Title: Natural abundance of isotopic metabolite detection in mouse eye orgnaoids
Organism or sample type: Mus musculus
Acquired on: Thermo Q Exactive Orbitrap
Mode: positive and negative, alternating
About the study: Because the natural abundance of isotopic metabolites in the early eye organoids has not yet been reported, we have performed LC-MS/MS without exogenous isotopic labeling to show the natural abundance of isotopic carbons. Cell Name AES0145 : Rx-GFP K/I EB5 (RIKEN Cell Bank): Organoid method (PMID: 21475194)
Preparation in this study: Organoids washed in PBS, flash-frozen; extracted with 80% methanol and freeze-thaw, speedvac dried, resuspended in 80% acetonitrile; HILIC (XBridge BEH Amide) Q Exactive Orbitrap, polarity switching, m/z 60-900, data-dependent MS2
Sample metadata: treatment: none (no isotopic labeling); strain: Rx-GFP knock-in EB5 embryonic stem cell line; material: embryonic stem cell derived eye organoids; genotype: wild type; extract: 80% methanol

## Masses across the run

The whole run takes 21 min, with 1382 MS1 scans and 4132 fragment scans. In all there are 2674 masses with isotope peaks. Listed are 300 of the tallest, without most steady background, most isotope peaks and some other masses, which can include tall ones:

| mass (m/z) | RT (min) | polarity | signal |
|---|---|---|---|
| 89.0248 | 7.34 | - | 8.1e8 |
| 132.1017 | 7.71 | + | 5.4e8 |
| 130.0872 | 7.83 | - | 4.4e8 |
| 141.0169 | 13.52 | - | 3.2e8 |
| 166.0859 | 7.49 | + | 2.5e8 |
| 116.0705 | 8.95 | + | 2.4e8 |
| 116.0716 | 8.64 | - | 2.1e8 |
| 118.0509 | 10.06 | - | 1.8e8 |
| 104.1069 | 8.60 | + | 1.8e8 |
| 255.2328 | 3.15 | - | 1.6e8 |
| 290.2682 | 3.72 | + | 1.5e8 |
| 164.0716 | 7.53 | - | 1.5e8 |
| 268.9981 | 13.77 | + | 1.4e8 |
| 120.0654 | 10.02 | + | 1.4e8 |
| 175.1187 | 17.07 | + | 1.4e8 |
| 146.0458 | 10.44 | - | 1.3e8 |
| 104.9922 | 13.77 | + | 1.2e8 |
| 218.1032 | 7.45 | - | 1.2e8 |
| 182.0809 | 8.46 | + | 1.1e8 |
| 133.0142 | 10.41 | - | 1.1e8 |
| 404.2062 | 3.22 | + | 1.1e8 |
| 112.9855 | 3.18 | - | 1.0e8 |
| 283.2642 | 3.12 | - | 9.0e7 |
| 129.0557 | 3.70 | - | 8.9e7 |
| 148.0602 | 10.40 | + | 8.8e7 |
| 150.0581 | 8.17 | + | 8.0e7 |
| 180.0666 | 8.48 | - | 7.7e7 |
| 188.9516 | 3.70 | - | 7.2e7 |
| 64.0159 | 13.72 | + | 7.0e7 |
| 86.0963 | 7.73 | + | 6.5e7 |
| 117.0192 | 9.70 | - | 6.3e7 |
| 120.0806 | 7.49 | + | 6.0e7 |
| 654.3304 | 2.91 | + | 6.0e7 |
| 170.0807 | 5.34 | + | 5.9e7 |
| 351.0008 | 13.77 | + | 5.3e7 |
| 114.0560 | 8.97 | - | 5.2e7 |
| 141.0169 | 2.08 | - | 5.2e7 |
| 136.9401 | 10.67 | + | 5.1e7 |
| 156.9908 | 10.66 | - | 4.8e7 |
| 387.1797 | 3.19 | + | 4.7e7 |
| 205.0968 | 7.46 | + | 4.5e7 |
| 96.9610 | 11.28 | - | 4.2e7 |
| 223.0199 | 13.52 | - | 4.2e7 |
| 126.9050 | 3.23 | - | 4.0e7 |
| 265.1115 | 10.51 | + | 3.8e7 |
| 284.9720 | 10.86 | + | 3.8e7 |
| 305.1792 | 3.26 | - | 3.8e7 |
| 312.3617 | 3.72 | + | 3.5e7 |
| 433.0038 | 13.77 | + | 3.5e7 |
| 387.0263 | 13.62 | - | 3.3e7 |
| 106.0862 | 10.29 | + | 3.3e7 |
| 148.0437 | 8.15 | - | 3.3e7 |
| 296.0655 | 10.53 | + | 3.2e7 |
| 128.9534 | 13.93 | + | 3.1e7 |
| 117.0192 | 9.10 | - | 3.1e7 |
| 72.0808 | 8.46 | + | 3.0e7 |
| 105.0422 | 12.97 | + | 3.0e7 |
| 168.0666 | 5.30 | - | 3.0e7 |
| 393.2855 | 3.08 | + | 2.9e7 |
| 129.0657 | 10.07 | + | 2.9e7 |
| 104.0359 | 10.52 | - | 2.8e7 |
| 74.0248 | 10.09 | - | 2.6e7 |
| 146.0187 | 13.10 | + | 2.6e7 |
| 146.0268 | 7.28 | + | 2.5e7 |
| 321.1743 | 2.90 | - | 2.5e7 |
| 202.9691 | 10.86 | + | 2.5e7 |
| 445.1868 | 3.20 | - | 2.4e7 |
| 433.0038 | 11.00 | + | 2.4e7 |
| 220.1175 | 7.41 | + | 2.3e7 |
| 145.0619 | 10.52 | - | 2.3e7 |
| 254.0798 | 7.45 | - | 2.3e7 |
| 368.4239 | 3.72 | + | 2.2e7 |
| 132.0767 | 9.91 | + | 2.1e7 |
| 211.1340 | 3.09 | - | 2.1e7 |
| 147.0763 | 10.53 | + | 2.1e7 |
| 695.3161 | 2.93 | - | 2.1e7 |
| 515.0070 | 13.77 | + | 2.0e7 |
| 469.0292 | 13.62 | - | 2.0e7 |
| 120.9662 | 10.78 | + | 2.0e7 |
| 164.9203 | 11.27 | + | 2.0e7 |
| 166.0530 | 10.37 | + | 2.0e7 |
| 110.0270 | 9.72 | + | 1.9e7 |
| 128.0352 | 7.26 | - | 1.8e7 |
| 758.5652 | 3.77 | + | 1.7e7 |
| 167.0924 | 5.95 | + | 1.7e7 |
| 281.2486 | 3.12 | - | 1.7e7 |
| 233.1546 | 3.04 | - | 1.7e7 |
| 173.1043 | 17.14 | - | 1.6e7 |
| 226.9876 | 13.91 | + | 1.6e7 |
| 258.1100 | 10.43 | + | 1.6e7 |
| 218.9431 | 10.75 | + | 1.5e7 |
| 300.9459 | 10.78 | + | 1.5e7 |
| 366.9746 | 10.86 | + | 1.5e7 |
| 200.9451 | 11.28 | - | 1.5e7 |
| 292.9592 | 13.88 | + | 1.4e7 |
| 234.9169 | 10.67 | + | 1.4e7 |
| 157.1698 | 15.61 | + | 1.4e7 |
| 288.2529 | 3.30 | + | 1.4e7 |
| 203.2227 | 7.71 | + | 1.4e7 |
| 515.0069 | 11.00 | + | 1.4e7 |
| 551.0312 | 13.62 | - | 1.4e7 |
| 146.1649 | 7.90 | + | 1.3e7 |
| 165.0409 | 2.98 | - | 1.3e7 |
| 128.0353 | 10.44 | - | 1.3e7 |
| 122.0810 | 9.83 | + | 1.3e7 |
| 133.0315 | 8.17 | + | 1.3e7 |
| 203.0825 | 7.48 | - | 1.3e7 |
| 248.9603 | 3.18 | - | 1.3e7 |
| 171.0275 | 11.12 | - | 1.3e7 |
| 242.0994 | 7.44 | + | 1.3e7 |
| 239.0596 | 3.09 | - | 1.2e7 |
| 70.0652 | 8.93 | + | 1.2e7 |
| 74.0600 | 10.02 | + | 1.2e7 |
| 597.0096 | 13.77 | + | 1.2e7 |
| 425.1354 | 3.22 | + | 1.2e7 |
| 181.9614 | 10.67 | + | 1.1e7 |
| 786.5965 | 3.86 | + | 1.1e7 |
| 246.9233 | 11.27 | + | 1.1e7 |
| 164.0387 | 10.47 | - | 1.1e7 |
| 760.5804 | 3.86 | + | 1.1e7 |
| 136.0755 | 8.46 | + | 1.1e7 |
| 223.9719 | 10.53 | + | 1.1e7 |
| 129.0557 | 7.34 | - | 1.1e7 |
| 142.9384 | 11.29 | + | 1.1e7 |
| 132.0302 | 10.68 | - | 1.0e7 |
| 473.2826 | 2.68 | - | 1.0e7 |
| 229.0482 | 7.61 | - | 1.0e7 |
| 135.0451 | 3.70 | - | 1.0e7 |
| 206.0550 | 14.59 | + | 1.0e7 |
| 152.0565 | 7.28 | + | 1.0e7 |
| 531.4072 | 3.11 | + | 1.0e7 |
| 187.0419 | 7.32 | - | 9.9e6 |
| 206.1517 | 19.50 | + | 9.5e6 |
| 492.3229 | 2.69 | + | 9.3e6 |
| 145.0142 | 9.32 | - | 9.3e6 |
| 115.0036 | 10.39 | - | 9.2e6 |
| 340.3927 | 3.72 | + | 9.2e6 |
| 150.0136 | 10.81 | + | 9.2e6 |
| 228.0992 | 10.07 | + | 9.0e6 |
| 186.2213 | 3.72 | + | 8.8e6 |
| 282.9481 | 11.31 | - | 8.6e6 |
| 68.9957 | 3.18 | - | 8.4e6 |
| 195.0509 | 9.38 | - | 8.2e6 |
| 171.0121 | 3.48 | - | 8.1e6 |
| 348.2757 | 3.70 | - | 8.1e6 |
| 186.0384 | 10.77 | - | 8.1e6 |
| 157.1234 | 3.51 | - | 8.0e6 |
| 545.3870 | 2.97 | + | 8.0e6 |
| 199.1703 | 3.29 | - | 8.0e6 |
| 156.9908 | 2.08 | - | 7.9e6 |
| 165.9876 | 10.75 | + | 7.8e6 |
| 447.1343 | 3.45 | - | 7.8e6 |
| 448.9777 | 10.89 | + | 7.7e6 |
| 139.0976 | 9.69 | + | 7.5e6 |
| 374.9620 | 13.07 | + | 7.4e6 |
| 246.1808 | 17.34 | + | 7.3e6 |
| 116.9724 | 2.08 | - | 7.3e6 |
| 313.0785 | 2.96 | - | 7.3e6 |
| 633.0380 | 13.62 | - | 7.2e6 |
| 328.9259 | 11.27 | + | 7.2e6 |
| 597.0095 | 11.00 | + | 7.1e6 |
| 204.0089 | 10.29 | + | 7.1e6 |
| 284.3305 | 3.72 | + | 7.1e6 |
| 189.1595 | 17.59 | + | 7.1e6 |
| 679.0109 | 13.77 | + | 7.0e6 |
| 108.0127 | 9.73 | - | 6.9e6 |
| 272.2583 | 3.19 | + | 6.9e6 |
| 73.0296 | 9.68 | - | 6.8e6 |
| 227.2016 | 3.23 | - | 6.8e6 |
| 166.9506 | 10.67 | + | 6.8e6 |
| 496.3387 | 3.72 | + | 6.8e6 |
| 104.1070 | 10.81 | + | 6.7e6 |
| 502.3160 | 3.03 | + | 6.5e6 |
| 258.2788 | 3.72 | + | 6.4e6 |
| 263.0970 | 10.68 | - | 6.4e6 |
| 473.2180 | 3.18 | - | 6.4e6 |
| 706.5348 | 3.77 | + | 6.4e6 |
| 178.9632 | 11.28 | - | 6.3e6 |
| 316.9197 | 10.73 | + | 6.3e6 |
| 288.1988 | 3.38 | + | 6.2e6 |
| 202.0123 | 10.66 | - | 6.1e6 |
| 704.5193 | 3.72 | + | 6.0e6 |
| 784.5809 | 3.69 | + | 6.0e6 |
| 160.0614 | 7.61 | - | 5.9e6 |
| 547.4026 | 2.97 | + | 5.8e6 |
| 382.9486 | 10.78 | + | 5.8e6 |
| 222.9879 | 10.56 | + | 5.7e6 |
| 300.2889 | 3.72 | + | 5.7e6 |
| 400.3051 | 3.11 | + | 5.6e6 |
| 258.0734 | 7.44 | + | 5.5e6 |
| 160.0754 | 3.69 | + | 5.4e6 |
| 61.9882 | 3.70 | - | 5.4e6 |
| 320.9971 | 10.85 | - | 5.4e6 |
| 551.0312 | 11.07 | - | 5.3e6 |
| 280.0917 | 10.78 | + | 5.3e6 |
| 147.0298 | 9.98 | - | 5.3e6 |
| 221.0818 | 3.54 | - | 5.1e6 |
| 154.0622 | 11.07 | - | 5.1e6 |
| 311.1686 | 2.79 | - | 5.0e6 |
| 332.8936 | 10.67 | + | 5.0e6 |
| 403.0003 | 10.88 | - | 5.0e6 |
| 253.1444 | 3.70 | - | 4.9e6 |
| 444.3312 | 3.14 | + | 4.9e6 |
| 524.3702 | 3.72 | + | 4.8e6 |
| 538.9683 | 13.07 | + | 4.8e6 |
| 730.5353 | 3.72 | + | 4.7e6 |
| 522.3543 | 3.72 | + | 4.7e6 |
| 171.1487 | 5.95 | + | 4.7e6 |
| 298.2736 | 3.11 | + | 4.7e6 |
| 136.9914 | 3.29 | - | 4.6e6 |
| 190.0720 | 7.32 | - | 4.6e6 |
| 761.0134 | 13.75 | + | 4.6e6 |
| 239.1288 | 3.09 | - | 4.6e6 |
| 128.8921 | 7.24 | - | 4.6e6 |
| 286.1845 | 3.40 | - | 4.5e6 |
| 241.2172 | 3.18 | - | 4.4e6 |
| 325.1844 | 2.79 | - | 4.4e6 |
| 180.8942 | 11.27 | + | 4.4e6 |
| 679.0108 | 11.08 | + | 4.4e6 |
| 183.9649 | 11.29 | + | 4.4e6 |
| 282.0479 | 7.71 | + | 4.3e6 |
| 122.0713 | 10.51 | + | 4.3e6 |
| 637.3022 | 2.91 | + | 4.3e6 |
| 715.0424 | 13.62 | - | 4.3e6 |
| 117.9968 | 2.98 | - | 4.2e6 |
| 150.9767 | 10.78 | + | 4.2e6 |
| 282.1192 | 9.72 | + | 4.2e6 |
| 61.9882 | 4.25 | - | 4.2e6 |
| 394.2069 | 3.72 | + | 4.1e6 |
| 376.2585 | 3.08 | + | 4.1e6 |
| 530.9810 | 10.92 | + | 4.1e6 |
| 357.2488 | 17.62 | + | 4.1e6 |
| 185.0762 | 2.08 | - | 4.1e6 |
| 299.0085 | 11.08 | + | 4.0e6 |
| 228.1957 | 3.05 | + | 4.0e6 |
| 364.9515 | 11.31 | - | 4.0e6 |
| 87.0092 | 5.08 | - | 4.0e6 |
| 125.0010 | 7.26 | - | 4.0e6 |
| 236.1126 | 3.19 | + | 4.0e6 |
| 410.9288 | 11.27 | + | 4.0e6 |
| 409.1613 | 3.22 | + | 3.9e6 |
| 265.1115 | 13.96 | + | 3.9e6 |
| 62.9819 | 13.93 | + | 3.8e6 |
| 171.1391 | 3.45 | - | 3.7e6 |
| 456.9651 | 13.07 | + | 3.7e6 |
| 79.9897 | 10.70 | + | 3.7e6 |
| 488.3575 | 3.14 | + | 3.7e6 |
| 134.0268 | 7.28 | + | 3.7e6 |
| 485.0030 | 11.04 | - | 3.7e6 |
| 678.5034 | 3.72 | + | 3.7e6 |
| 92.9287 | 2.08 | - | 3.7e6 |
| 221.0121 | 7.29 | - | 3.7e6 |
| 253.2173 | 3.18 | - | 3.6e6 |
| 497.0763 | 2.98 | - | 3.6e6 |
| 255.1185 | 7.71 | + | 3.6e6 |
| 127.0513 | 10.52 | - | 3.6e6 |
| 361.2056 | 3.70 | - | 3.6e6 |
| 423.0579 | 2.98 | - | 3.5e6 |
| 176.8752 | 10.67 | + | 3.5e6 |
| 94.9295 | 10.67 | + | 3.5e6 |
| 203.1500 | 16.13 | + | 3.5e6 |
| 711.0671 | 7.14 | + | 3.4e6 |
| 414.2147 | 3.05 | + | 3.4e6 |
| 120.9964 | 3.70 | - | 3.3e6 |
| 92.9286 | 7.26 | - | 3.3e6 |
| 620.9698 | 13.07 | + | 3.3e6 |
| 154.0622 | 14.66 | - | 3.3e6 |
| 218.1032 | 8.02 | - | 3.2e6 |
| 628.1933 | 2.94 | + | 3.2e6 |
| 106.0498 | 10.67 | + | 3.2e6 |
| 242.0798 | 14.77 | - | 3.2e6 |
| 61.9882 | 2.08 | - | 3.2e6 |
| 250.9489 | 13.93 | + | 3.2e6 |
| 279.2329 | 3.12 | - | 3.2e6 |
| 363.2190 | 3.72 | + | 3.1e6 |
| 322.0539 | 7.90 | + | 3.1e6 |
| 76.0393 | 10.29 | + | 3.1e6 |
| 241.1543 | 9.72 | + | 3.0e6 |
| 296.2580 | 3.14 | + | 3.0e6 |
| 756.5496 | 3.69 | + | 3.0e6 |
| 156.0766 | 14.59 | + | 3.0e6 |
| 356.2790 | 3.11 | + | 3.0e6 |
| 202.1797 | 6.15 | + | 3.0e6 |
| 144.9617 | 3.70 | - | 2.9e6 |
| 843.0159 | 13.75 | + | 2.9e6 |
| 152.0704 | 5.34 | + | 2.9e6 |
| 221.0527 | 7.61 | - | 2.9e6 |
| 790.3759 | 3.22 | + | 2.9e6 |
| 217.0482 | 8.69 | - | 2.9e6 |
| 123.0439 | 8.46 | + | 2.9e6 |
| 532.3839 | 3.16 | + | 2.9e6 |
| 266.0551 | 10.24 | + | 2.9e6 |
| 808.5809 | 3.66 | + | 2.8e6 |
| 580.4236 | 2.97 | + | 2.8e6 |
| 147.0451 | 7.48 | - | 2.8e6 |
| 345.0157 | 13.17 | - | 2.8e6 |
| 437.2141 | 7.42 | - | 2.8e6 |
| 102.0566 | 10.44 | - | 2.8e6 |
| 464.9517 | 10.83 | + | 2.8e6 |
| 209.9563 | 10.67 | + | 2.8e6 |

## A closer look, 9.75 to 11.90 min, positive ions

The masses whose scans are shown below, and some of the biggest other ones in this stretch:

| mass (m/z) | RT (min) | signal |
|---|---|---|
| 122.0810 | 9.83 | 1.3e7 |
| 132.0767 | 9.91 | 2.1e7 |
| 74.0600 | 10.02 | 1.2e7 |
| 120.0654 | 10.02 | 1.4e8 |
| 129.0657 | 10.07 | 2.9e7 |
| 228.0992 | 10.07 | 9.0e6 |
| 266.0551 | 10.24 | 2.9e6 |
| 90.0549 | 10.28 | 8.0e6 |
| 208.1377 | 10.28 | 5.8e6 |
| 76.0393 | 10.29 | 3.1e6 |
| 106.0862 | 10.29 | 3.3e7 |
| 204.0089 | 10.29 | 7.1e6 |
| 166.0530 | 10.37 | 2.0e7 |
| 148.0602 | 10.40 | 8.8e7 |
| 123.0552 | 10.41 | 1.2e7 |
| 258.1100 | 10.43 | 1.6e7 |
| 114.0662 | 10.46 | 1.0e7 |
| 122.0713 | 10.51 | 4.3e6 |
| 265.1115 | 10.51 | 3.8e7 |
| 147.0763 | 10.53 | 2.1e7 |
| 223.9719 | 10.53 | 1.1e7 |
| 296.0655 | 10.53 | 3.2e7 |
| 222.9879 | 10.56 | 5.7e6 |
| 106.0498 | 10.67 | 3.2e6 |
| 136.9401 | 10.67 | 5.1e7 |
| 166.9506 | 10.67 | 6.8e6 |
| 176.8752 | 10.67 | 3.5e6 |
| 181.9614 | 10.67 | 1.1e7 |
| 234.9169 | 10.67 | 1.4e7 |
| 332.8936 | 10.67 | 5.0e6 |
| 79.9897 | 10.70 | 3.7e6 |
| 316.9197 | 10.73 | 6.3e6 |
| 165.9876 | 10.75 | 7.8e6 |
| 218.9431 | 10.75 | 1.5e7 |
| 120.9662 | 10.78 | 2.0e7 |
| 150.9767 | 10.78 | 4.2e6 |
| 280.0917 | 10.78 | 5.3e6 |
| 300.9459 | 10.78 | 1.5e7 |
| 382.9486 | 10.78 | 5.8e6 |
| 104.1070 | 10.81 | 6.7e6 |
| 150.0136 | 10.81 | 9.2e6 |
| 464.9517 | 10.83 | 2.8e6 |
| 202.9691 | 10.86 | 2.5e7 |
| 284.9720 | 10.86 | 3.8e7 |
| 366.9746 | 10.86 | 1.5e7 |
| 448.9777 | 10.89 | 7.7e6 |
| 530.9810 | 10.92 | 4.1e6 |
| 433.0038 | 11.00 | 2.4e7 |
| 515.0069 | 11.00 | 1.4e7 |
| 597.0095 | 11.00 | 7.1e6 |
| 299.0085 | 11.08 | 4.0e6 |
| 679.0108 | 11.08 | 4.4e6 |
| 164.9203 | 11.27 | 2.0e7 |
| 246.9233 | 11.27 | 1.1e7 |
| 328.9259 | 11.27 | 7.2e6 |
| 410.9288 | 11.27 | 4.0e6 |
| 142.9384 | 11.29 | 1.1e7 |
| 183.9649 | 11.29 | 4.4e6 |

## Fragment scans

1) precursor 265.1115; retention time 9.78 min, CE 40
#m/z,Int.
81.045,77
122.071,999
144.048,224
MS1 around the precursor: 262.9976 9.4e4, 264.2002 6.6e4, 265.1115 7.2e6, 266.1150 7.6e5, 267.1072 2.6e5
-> Ion formula C12H17N4OS+; adduct and structure open. Confidence 1.00. Class: Diazines.
Peaks: m/z 81.045 C4H5N2+ loss of C8H12N2OS; m/z 122.071 C6H8N3+ loss of C6H9NOS; m/z 144.048 C6H10NOS+ loss of C6H7N3

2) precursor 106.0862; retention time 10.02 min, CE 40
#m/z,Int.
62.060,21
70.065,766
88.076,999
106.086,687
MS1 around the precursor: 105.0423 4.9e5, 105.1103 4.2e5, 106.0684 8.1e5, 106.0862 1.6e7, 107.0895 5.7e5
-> Tentatively Diethanolamine, OCCNCCO (C4H11NO2, [M+H]+). Confidence 0.69. Class: Organonitrogen compounds.
Peaks: m/z 70.065 C4H8N+ loss of 2 H2O; m/z 88.076 C4H10NO+ loss of H2O; m/z 106.086 C4H12NO2+ (precursor)
Candidates for C4H11NO2 [M+H]+, with the chance of each: Diethanolamine, OCCNCCO 69%; other 31%

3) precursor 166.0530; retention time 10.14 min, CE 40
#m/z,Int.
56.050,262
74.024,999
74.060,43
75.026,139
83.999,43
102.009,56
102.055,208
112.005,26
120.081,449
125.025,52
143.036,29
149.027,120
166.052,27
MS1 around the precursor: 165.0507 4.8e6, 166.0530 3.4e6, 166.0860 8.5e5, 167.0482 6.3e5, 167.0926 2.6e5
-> [M+H]+ of C5H11NO3S, probably Methionine sulfoxide, C[S+]([O-])CCC(N)C(=O)O. Confidence 0.86. Class: Carboxylic acids and derivatives.
Peaks: m/z 56.050 C3H6N+ loss of C2H6O3S; m/z 74.024 C2H4NO2+ loss of C3H8OS; m/z 74.060 C3H8NO+ loss of C2H4O2S; m/z 102.055 C4H8NO2+ loss of CH4OS; m/z 149.027 C5H9O3S+ loss of NH3; m/z 166.052 C5H12NO3S+ (precursor)
Candidates for C5H11NO3S [M+H]+, with the chance of each: Methionine sulfoxide, C[S+]([O-])CCC(N)C(=O)O 86%; other 14%

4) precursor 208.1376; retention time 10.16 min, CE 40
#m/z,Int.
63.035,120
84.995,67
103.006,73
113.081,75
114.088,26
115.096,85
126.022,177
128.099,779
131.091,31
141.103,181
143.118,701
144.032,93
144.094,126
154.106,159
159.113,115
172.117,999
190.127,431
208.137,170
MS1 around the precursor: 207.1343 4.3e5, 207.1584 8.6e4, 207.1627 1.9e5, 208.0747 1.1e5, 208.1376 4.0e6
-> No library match. No formula scored well. Losses from the precursor: H2O to 190.127, 2 H2O to 172.117, 3 H2O to 154.106.

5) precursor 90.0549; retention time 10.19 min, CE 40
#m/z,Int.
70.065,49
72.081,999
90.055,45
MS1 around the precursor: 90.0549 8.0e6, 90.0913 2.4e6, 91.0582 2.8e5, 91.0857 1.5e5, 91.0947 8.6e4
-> Ion formula C3H8NO2+; adduct and structure open. Much of the strong signal is not assigned to this ion.

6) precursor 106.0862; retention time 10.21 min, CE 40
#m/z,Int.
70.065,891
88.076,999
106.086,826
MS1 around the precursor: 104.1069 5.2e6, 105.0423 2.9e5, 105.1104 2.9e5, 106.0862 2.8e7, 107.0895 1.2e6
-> [M+H]+ of C4H11NO2, probably Diethanolamine, OCCNCCO. Confidence 0.87.
Peaks: m/z 70.065 C4H8N+ loss of 2 H2O; m/z 88.076 C4H10NO+ loss of H2O; m/z 106.086 C4H12NO2+ (precursor)
Candidates for C4H11NO2 [M+H]+, with the chance of each: Diethanolamine, OCCNCCO 87%; other 13%

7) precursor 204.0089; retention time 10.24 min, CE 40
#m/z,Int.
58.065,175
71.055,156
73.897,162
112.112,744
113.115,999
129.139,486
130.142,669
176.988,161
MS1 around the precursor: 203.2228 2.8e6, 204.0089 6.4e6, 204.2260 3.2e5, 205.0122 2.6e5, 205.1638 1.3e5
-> Appears at about the same time as scan 3, and together they fit one molecule, C5H11NO3S, as [M+H]+ there and [M+K]+ here. Without that clue: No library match. No formula scored well.

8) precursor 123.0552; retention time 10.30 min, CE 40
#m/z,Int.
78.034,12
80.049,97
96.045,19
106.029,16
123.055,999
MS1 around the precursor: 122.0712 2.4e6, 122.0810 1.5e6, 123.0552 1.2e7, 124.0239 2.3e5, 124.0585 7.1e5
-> Tentatively Nicotinamide, NC(=O)c1cccnc1 (C6H6N2O, [M+H]+). Confidence 0.61. Class: Pyridines and derivatives.
Peaks: m/z 78.034 C5H4N+ loss of CH3NO; m/z 80.049 C5H6N+ loss of HNCO; m/z 96.045 C5H6NO+ loss of HCN; m/z 106.029 C6H4NO+ loss of NH3; m/z 123.055 C6H7N2O+ (precursor)
Candidates for C6H6N2O [M+H]+, with the chance of each: Nicotinamide, NC(=O)c1cccnc1 61%; other 39%

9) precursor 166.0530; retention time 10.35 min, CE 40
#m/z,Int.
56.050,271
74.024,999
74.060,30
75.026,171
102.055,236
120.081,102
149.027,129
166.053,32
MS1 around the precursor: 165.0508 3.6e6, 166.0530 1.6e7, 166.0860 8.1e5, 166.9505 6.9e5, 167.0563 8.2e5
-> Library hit: Methionine sulfoxide; C5H11NO3S; [M+H]+; CS(=O)CCC(N)C(=O)O. Compound class: Carboxylic acids and derivatives.
Peaks: m/z 56.050 C3H6N+ loss of C2H6O3S; m/z 74.024 C2H4NO2+ loss of C3H8OS; m/z 74.060 C3H8NO+ loss of C2H4O2S; m/z 102.055 C4H8NO2+ loss of CH4OS; m/z 149.027 C5H9O3S+ loss of NH3; m/z 166.053 C5H12NO3S+ (precursor)

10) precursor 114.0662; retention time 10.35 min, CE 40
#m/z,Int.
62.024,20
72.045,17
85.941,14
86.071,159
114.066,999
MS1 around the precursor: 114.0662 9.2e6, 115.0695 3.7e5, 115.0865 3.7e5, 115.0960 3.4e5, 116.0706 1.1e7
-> Ion C4H8N3O+, likely [M+H]+ of C4H7N3O; structure open. Confidence 0.88.
Peaks: m/z 72.045 C3H6NO+ loss of CH2N2; m/z 86.071 C3H8N3+ loss of CO; m/z 114.066 C4H8N3O+ (precursor)
Candidates for C4H7N3O [M+H]+, with the chance of each: Creatinine, Cn1cc(O)nc1N 27%; other 73%

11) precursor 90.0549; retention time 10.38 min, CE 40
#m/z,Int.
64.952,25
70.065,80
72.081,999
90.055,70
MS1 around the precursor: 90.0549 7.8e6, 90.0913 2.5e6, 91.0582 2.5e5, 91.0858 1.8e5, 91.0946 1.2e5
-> Ion formula C3H8NO2+; adduct and structure open. Much of the strong signal is not assigned to this ion.

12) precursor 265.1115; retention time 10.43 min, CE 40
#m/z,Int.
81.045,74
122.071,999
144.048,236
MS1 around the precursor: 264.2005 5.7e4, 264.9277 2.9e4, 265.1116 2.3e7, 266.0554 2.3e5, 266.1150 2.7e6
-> Ion formula C12H17N4OS+; adduct and structure open. Confidence 1.00. Class: Diazines.
Peaks: m/z 81.045 C4H5N2+ loss of C8H12N2OS; m/z 122.071 C6H8N3+ loss of C6H9NOS; m/z 144.048 C6H10NOS+ loss of C6H7N3

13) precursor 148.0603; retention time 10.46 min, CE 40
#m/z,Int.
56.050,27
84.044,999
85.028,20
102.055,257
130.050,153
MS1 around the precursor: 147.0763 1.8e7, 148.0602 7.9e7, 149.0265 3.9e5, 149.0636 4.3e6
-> [M+H]+, C5H9NO4, NC(CCC(=O)O)C(=O)O, glutamic acid [level 2].
Peaks: m/z 56.050 C3H6N+ loss of C2H4O4; m/z 84.044 C4H6NO+ loss of CH2O2 + H2O; m/z 85.028 C4H5O2+ loss of CH5NO2; m/z 102.055 C4H8NO2+ loss of CH2O2; m/z 130.050 C5H8NO3+ loss of H2O

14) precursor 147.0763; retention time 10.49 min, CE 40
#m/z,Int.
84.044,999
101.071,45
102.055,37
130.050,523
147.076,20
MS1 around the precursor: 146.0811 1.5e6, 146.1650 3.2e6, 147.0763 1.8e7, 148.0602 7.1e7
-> Level 2: Glutamine | C5H10N2O3 | [M+H]+ | NC(=O)CCC(N)C(=O)O. Compound class: Organic acids and derivatives / Carboxylic acids and derivatives.
Peaks: m/z 84.044 C4H6NO+ loss of CH5NO2; m/z 101.071 C4H9N2O+ loss of CH2O2; m/z 102.055 C4H8NO2+ loss of CH3NO; m/z 130.050 C5H8NO3+ loss of NH3; m/z 147.076 C5H11N2O3+ (precursor)

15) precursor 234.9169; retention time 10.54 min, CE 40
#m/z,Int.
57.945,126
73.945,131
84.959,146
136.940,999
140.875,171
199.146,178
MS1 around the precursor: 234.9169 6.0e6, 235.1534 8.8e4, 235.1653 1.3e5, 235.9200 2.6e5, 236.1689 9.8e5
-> Likely inorganic or metal-containing ion. Confidence 0.65.

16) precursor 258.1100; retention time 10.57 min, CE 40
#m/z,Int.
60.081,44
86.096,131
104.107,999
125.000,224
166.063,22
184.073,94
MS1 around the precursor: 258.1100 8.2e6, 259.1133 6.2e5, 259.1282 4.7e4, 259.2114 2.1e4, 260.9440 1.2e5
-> Neutral formula C8H20NO6P ([M+H]+); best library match Glycero-3-phosphocholine, SMILES C[N+](C)(C)CCOP(=O)([O-])OCC(O)CO. Isomers are not excluded.
Peaks: m/z 60.081 C3H10N+ loss of C5H11O6P; m/z 86.096 C5H12N+ loss of C3H9O6P; m/z 104.107 C5H14NO+ loss of C3H7O5P; m/z 125.000 C2H6O4P+ loss of C6H15NO2; m/z 184.073 C5H15NO4P+ loss of C3H6O2

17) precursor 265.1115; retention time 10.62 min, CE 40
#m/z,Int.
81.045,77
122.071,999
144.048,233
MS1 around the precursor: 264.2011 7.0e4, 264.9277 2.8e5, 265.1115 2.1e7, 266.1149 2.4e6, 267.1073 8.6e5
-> Ion formula C12H17N4OS+; adduct and structure open. Confidence 1.00.
Peaks: m/z 81.045 C4H5N2+ loss of C8H12N2OS; m/z 122.071 C6H8N3+ loss of C6H9NOS; m/z 144.048 C6H10NOS+ loss of C6H7N3

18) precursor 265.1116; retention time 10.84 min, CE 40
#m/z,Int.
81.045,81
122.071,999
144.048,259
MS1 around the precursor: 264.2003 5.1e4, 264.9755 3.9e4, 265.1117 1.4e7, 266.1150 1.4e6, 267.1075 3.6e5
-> Ion formula C12H17N4OS+; adduct and structure open. Confidence 1.00. Class: Diazines.
Peaks: m/z 81.045 C4H5N2+ loss of C8H12N2OS; m/z 122.071 C6H8N3+ loss of C6H9NOS; m/z 144.048 C6H10NOS+ loss of C6H7N3

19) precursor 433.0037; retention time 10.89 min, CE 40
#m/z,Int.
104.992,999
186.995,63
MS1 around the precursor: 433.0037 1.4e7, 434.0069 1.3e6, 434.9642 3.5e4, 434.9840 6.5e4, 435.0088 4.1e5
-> Reads as salt cluster ion (C10H15O10Na6+). Confidence 0.87.

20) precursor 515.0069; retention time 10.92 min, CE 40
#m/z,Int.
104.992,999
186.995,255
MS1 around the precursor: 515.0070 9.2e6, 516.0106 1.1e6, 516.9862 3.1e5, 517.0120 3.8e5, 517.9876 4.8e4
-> Reads as salt cluster ion (C12H18O12Na7+). Confidence 0.88.

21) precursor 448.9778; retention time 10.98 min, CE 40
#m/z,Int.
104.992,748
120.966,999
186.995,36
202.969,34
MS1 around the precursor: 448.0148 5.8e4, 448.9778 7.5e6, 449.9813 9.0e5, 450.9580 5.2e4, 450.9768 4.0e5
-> Reads as salt cluster ion (C10H15O10Na5K+). Confidence 0.76.

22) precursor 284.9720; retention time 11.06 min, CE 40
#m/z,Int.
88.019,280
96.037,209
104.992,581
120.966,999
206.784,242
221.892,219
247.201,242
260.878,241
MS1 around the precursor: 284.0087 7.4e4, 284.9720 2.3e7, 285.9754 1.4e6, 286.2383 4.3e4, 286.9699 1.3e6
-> Reads as salt cluster ion (C4H9O8PNa3+). A better scan would help confirm this. Confidence 0.94.

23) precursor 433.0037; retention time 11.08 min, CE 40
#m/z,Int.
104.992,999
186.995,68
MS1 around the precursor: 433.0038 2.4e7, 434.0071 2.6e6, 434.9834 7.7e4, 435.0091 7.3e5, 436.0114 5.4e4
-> Reads as salt cluster ion (C10H15O10Na6+). Confidence 0.87.

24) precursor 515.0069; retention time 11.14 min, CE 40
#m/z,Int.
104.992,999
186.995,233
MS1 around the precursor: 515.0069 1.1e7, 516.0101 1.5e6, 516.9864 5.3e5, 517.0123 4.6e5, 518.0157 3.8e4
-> Reads as salt cluster ion (C12H18O12Na7+). Confidence 0.88.

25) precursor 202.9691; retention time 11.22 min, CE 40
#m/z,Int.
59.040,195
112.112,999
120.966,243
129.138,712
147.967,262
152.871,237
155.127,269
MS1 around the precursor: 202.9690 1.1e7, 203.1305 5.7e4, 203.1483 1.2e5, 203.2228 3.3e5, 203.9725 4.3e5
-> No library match. No formula scored well.

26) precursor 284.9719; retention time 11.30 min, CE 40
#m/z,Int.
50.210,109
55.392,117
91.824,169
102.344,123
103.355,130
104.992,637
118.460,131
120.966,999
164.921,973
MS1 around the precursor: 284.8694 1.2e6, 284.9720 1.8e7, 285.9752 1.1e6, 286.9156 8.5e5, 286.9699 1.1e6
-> Likely inorganic or metal-containing ion. A better scan would help confirm this. Confidence 0.78.

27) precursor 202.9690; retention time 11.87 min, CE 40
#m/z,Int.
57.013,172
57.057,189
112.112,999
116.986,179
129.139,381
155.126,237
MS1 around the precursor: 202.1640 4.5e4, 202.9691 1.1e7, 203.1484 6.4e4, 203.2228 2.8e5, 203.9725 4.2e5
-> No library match. No formula scored well.

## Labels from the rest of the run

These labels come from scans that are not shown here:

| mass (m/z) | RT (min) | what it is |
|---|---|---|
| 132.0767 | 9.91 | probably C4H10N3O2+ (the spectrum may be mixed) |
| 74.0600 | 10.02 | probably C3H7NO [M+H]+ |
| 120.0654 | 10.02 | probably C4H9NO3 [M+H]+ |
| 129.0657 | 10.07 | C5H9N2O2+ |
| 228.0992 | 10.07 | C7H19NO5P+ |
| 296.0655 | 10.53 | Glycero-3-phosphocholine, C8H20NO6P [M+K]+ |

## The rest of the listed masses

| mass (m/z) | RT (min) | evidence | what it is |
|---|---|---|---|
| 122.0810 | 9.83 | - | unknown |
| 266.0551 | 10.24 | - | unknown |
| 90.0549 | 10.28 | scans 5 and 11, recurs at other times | probably C3H8NO2+ (the spectrum may be mixed) (perhaps background, or a peak's tail) |
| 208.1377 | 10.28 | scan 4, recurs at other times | unknown (perhaps background, or a peak's tail) |
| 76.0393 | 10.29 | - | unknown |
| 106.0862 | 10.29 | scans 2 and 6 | likely Diethanolamine, C4H11NO2 [M+H]+, usually a lab contaminant |
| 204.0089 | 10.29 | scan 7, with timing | probably [M+K]+ of the molecule that gives 166.0530 (likely Methionine sulfoxide) |
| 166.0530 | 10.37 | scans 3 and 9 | likely Methionine sulfoxide, C5H11NO3S [M+H]+ |
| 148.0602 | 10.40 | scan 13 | putatively glutamic acid, C5H9NO4 [M+H]+ |
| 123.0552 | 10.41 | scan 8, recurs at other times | tentatively Nicotinamide, C6H6N2O [M+H]+ (perhaps background, or a peak's tail) |
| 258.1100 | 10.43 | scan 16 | putatively Glycero-3-phosphocholine, C8H20NO6P [M+H]+ |
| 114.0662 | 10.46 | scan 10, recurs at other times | probably C4H7N3O [M+H]+ (perhaps background, or a peak's tail) |
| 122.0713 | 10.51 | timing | probably an in-source fragment of the molecule that gives 265.1115 (C12H17N4OS+) |
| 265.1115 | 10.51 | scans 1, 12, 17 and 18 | C12H17N4OS+ |
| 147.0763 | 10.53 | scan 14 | putatively Glutamine, C5H10N2O3 [M+H]+ |
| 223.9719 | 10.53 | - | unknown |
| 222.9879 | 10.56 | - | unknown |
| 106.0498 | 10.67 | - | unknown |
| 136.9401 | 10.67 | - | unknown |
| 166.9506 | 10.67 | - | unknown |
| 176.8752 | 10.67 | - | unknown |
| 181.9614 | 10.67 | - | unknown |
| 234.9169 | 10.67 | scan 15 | probably an inorganic or metal-containing ion |
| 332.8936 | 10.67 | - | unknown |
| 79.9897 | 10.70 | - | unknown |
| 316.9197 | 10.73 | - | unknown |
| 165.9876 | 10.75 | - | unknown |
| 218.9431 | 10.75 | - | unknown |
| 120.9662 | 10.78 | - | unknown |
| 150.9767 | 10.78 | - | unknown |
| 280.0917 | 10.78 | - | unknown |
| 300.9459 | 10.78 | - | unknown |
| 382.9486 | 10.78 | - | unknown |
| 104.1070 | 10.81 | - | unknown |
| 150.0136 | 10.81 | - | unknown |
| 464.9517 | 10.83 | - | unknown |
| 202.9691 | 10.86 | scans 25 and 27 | unknown |
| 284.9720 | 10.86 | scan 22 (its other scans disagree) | probably a salt cluster ion |
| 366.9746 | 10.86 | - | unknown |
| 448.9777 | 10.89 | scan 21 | probably a salt cluster ion |
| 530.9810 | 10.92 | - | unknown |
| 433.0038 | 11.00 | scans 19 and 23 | probably a salt cluster ion |
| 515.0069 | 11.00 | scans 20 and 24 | probably a salt cluster ion |
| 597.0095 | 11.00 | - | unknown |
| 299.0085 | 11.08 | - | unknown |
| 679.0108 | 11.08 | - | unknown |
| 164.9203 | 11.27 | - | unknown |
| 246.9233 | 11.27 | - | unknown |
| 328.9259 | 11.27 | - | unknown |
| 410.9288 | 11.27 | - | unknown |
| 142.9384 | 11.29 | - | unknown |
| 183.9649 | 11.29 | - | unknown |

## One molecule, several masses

- At 10.37 min, 2 masses probably come from one molecule, likely Methionine sulfoxide (C5H11NO3S): 166.0530 [M+H]+ and 204.0089 [M+K]+.